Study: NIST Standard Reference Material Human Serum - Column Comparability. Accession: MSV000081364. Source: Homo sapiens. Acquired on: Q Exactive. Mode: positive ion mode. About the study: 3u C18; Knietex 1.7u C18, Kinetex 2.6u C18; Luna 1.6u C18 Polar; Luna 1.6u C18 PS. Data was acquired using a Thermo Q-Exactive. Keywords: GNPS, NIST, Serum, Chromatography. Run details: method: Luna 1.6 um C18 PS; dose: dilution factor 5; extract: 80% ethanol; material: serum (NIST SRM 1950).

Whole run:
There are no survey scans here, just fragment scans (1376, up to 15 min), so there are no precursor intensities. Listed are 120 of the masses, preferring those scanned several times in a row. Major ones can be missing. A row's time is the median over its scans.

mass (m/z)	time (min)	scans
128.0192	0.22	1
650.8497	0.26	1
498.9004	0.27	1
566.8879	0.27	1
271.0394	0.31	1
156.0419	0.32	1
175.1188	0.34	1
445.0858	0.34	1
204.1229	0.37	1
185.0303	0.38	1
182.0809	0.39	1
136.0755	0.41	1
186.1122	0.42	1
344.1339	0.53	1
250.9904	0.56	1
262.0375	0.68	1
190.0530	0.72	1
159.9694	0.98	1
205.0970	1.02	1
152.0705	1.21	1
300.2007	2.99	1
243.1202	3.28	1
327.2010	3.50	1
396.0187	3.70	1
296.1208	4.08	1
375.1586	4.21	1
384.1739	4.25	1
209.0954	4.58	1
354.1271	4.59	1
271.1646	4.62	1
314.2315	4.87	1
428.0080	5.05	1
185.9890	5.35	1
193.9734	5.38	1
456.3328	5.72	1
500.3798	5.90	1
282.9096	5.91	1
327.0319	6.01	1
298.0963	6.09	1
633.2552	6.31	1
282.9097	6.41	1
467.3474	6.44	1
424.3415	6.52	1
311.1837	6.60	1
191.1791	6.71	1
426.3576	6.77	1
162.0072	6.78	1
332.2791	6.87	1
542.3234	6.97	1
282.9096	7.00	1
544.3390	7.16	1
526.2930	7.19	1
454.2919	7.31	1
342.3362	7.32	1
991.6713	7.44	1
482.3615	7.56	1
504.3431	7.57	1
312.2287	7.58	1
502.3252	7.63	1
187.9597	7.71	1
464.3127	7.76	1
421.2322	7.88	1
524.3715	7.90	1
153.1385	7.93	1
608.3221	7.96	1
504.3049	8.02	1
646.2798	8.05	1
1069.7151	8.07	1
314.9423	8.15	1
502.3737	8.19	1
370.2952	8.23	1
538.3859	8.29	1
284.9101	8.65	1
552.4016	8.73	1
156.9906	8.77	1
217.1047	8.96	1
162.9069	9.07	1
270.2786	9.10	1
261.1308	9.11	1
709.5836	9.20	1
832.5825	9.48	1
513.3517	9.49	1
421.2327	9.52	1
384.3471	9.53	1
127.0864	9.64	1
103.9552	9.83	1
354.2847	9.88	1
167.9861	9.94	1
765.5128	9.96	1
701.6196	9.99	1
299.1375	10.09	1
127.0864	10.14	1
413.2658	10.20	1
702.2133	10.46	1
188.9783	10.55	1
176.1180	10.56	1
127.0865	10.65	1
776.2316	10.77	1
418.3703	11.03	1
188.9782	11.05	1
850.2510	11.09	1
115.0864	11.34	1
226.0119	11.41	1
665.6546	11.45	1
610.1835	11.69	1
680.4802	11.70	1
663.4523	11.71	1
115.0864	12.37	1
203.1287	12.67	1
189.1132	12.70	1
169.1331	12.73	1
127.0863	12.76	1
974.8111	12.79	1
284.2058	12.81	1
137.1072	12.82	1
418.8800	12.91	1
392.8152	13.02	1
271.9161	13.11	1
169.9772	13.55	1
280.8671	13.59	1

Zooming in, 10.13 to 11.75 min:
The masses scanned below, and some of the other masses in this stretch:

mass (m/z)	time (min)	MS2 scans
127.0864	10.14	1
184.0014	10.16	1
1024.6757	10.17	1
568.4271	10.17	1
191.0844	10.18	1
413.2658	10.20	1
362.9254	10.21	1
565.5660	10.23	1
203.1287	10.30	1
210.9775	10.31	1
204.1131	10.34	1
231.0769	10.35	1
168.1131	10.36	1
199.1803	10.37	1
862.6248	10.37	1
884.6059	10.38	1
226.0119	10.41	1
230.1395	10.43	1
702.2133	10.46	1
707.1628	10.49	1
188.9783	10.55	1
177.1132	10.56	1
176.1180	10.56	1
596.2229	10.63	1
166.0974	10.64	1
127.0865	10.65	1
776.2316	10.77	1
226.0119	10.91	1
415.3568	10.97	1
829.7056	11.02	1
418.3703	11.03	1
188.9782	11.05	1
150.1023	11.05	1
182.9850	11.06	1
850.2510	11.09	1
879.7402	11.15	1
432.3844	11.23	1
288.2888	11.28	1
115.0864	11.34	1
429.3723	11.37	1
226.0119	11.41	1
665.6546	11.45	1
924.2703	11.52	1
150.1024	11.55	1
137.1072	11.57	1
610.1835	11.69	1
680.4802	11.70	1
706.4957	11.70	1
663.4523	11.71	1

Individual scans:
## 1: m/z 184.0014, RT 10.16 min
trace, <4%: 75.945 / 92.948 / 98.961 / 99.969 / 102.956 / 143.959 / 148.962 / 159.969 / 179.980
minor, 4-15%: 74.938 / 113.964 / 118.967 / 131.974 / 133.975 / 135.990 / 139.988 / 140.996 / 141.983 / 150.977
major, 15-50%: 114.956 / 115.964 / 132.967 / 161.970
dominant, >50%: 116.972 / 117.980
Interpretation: Reads as inorganic or metal-containing ion. (p = 0.80)

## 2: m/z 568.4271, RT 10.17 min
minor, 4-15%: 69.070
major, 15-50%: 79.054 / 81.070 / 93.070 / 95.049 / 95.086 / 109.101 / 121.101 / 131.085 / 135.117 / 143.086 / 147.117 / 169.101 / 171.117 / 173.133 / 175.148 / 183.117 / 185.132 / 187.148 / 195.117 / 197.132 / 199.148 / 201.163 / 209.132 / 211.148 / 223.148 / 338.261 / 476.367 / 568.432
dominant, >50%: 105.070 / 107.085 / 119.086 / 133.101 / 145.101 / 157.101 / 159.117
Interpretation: Formula candidates: C36H59NO2P+, score 0.14.

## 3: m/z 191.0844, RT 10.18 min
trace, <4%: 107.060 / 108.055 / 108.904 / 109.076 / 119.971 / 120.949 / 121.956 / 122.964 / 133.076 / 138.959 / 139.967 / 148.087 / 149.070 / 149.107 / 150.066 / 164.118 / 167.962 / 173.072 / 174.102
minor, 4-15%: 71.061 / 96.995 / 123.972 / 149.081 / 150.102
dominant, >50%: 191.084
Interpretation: Unassigned.

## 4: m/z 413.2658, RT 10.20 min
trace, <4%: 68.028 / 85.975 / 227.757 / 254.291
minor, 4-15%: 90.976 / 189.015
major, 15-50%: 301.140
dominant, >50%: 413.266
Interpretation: [M+Na]+ of C24H38O4; a weak lead is Dioctyl Phthalate, CCCCCCCCOC(=O)c1ccccc1C(=O)OCCCCCCCC or something close to it. (p = 0.55). Class: Benzene and substituted derivatives.
Annotated peaks: m/z 189.015 C8H6NaO4+ | m/z 301.140 C16H22NaO4+ | m/z 413.266 C24H38NaO4+ precursor

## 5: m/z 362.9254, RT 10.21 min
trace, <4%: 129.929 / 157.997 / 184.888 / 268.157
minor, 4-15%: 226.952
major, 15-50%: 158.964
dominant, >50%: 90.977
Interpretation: Reads as salt cluster ion. (p = 0.80)

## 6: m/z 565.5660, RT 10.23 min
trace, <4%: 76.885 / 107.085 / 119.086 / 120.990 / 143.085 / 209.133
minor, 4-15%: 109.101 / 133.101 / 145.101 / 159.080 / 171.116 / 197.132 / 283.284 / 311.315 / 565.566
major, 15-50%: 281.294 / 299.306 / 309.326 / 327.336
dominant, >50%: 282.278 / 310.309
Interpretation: [M+H]+ of C36H72N2O2; probably N-[2-(hexadecanoylamino)ethyl]octadecanamide, CCCCCCCCCCCCCCCCCC(=O)NCCNC(=O)CCCCCCCCCCCCCCC or a near isomer. (p = 0.73). Class: Fatty Acyls.
Annotated peaks: m/z 109.101 C8H13+ | m/z 133.101 C10H13+ | m/z 145.101 C11H13+ | m/z 171.116 C13H15+ | m/z 281.294 C18H37N2+ | m/z 282.278 C18H36NO+ | m/z 299.306 C18H39N2O+ | m/z 309.326 C20H41N2+ | m/z 310.309 C20H40NO+ | m/z 327.336 C20H43N2O+ | m/z 565.566 C36H73N2O2+ precursor

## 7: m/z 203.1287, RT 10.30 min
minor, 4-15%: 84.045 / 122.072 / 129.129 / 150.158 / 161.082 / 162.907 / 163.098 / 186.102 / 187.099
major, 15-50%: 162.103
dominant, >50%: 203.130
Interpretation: Ion formula C11H15N4+; adduct and structure open. A better scan would help confirm this. (p = 0.91).
Annotated peaks: m/z 122.072 C6H8N3+ (C5H7N lost) | m/z 161.082 C8H9N4+ (C3H6 lost) | m/z 162.103 C9H12N3+ (C2H3N lost) | m/z 163.098 C8H11N4+ (C3H4 lost) | m/z 186.102 C11H12N3+ (NH3 lost) | m/z 187.099 C10H11N4+ (CH4 lost) | m/z 203.130 C11H15N4+ precursor

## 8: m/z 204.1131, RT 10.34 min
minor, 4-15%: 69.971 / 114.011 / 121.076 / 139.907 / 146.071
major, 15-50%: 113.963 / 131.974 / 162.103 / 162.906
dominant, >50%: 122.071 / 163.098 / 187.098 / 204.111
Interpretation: Neutral losses: C2H2O to 162.103.

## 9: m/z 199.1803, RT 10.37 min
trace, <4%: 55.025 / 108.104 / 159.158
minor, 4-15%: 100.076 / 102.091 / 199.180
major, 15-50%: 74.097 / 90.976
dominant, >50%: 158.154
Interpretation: Tentative composition C11H23N2O+. (p = 0.89).
Annotated peaks: m/z 74.097 C4H12N+ | m/z 100.076 C5H10NO+ (C6H13N lost) | m/z 102.091 C5H12NO+ (C6H11N lost) | m/z 158.154 C9H20NO+ (C2H3N lost) | m/z 199.180 C11H23N2O+ precursor

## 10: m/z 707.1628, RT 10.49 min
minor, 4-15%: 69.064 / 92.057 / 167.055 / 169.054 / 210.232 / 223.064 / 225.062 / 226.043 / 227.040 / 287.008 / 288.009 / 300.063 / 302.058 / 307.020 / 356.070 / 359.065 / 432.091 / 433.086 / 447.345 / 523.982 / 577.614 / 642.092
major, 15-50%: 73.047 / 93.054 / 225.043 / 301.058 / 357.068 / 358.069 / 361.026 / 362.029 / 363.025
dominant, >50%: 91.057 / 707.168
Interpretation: Formula candidates: C32H35O16S+, score 0.72. If right, neutral C32H34O16S, [M+H]+. If C32H35O16S+: assigned product ions: 361.026 C9H13O15+, 359.065 C11H19O11S+, 301.058 C9H17O9S+, 287.008 C7H11O10S+, 227.040 C6H11O9+, 225.043 C7H13O6S+, 223.064 C8H15O5S+, 167.055 C5H11O6+, 93.054 C3H9O3+, 91.057 C4H11S+.

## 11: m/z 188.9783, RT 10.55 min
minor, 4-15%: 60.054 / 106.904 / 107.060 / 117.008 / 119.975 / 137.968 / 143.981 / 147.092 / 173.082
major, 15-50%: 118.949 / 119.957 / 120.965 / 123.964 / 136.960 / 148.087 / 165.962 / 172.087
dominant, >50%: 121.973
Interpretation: Reads as inorganic or metal-containing ion. (p = 0.80)

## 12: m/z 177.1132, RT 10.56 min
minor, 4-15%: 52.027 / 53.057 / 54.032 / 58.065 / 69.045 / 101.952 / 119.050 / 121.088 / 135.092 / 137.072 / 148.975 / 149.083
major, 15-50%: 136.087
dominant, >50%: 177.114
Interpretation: Tentative composition C9H13N4+. (p = 0.76).
Annotated peaks: m/z 58.065 C3H8N+ | m/z 69.045 C3H5N2+ | m/z 121.088 C8H11N+• | m/z 135.092 C8H11N2+ (CH2N2 lost) | m/z 136.087 C7H10N3+ (C2H3N lost) | m/z 149.083 C7H9N4+ (C2H4 lost) | m/z 177.114 C9H13N4+ precursor

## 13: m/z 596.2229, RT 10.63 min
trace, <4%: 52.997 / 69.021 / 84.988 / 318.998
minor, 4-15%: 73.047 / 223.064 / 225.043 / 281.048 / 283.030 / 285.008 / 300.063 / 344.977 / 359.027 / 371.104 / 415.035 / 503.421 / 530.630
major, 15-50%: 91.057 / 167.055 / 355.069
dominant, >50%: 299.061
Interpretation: Reads as siloxane background ion. (p = 0.95)

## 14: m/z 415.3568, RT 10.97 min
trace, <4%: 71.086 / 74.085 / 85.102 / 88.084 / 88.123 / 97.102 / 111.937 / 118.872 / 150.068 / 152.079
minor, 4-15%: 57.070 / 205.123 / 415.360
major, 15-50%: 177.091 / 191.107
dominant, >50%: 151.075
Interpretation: Ion formula C28H47O2+; adduct and structure open. A better scan would help confirm this. (p = 0.94).
Annotated peaks: m/z 57.070 C4H9+ | m/z 151.075 C9H11O2+ | m/z 177.091 C11H13O2+ | m/z 191.107 C12H15O2+ | m/z 205.123 C13H17O2+ | m/z 415.360 C28H47O2+ precursor

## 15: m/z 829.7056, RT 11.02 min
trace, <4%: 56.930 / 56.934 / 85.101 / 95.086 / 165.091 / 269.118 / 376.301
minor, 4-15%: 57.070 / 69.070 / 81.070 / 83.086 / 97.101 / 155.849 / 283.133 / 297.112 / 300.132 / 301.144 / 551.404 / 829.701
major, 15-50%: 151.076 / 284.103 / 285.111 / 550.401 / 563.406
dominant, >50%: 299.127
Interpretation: Tentative composition C56H93O4+. A better scan would help confirm this. (p = 0.69).
Annotated peaks: m/z 57.070 C4H9+ | m/z 69.070 C5H9+ | m/z 81.070 C6H9+ | m/z 83.086 C6H11+ | m/z 97.101 C7H13+ | m/z 151.076 C9H11O2+ | m/z 283.133 C18H19O3+ | m/z 284.103 C17H16O4+• | m/z 285.111 C17H17O4+ | m/z 297.112 C18H17O4+ | m/z 299.127 C18H19O4+ | m/z 301.144 C18H21O4+ | m/z 550.401 C36H54O4+• | m/z 829.701 C56H93O4+ precursor

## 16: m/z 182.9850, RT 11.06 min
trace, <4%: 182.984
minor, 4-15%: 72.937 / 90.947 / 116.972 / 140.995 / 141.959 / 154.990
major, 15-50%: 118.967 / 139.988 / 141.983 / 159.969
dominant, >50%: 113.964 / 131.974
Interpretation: Reads as inorganic or metal-containing ion. (p = 0.80)

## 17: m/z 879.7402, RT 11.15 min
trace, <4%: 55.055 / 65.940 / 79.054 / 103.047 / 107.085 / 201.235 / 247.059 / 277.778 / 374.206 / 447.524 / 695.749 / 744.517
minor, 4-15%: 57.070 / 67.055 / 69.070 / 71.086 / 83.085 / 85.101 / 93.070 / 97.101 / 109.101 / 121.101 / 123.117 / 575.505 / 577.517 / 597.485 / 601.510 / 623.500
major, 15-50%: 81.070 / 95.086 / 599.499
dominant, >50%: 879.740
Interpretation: C55H100NaO6+; most likely C55H100O6 as [M+Na]+. No structure assigned. (p = 0.89). Class: Glycerolipids.
Annotated peaks: m/z 55.055 C4H7+ | m/z 57.070 C4H9+ | m/z 67.055 C5H7+ | m/z 69.070 C5H9+ | m/z 71.086 C5H11+ | m/z 79.054 C6H7+ | m/z 81.070 C6H9+ | m/z 83.085 C6H11+ | m/z 85.101 C6H13+ | m/z 93.070 C7H9+ | m/z 95.086 C7H11+ | m/z 97.101 C7H13+ | m/z 107.085 C8H11+ | m/z 109.101 C8H13+ | m/z 121.101 C9H13+ | m/z 123.117 C9H15+ | m/z 374.206 C20H31NaO5+• | m/z 575.505 C37H67O4+ | m/z 599.499 C37H68NaO4+ | m/z 623.500 C39H68NaO4+ | m/z 879.740 C55H100NaO6+ precursor

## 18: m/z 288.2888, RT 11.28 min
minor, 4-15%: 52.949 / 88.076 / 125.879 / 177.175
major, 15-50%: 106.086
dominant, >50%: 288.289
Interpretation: Ion formula C17H38NO2+; adduct and structure open. (p = 0.99).
Annotated peaks: m/z 88.076 C4H10NO+ | m/z 106.086 C4H12NO2+ | m/z 288.289 C17H38NO2+ precursor

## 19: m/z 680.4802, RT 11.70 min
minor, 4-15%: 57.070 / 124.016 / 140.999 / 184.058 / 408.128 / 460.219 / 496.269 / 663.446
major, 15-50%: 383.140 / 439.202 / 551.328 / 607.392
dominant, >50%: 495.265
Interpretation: [M+NH4]+ of C42H63O4P, probably Tris(2,4-di-tert-butylphenyl)phosphate, CC(C)(C)c1ccc(OP(=O)(Oc2ccc(C(C)(C)C)cc2C(C)(C)C)Oc2ccc(C(C)(C)C)cc2C(C)(C)C)c(C(C)(C)C)c1. (p = 0.84). Class: Organic phosphoric acids and derivatives.
Chance of each structure for C42H63O4P [M+NH4]+: Tris(2,4-di-tert-butylphenyl)phosphate, CC(C)(C)c1ccc(OP(=O)(Oc2ccc(C(C)(C)C)cc2C(C)(C)C)Oc2ccc(C(C)(C)C)cc2C(C)(C)C)c(C(C)(C)C)c1: 0.84 | none of these: 0.16
Annotated peaks: m/z 57.070 C4H9+ from *C(C)(C)C | m/z 383.140 C22H24O4P+ | m/z 439.202 C26H32O4P+ | m/z 495.265 C30H40O4P+ | m/z 551.328 C34H48O4P+ | m/z 607.392 C38H56O4P+ (C4H11N lost)

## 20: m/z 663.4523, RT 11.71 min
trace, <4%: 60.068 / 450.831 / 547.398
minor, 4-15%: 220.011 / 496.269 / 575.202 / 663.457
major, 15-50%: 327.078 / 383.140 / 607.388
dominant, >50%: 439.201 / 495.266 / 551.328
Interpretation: Elutes with scan 19, and together they fit one molecule, C42H63O4P, as [M+NH4]+ there and [M+H]+ here. Level 2: Tris(2,4-di-tert-butylphenyl)phosphate | C42H63O4P | [M+H]+ | CC(C)(C)c1ccc(OP(=O)(Oc2ccc(C(C)(C)C)cc2C(C)(C)C)Oc2ccc(C(C)(C)C)cc2C(C)(C)C)c(C(C)(C)C)c1. Belongs to Organic acids and derivatives / Organic phosphoric acids and derivatives.
Annotated peaks: m/z 383.140 C22H24O4P+ | m/z 439.201 C26H32O4P+ | m/z 495.266 C30H40O4P+ | m/z 551.328 C34H48O4P+ | m/z 607.388 C38H56O4P+ (C4H8 lost) | m/z 663.457 C42H64O4P+ precursor

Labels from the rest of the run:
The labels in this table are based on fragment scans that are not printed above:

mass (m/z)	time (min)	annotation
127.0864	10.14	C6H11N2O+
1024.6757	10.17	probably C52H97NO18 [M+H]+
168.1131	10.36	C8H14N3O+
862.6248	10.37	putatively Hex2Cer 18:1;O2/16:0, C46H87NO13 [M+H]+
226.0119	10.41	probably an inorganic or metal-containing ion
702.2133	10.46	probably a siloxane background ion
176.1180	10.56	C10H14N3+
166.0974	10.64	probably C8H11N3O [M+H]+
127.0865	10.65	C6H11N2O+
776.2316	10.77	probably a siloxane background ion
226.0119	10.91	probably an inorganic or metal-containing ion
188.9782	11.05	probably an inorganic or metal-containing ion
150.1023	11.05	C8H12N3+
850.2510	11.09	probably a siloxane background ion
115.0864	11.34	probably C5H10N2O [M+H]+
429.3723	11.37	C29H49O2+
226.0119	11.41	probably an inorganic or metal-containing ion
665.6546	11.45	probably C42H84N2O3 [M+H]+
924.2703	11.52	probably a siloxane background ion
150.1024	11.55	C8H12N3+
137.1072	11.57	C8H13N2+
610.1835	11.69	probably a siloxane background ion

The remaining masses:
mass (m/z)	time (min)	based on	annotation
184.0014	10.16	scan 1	probably an inorganic or metal-containing ion
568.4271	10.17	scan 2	unlabelled
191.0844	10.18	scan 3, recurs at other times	unlabelled (perhaps background, or a peak's tail)
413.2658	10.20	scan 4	tentatively Dioctyl Phthalate or an isomer, C24H38O4 [M+Na]+, usually a lab contaminant
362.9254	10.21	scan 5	probably a salt cluster ion
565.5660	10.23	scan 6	likely N-[2-(hexadecanoylamino)ethyl]octadecanamide or an isomer, C36H72N2O2 [M+H]+, usually a lab contaminant
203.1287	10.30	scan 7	probably C11H15N4+
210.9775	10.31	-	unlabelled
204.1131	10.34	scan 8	unlabelled
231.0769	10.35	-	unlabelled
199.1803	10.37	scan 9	tentatively C11H23N2O+
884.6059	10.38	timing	probably [M+Na]+ of the molecule that gives 862.6248 (putatively Hex2Cer 18:1;O2/16:0)
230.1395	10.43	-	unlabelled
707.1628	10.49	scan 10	unlabelled
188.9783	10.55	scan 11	probably an inorganic or metal-containing ion
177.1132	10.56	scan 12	tentatively C9H13N4+
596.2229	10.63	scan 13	probably a siloxane background ion
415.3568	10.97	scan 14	probably C28H47O2+
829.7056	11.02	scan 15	tentatively C56H93O4+
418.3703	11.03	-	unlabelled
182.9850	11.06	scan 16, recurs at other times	probably an inorganic or metal-containing ion (perhaps background, or a peak's tail)
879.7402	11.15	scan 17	probably C55H100O6 [M+Na]+
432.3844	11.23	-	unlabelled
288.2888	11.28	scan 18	C17H38NO2+
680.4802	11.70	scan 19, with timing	probably [M+NH4]+ of the molecule that gives 663.4523 (putatively Tris(2,4-di-tert-butylphenyl)phosphate), usually a lab contaminant
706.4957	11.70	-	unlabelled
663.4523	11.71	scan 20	putatively Tris(2,4-di-tert-butylphenyl)phosphate, C42H63O4P [M+H]+, usually a lab contaminant

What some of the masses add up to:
- At 10.37 min, 2 masses probably come from one molecule, putatively Hex2Cer 18:1;O2/16:0 (C46H87NO13): 862.6248 [M+H]+ and 884.6059 [M+Na]+.
- At 11.71 min, 2 masses probably come from one molecule, putatively Tris(2,4-di-tert-butylphenyl)phosphate (C42H63O4P), usually a lab contaminant: 663.4523 [M+H]+ and 680.4802 [M+NH4]+.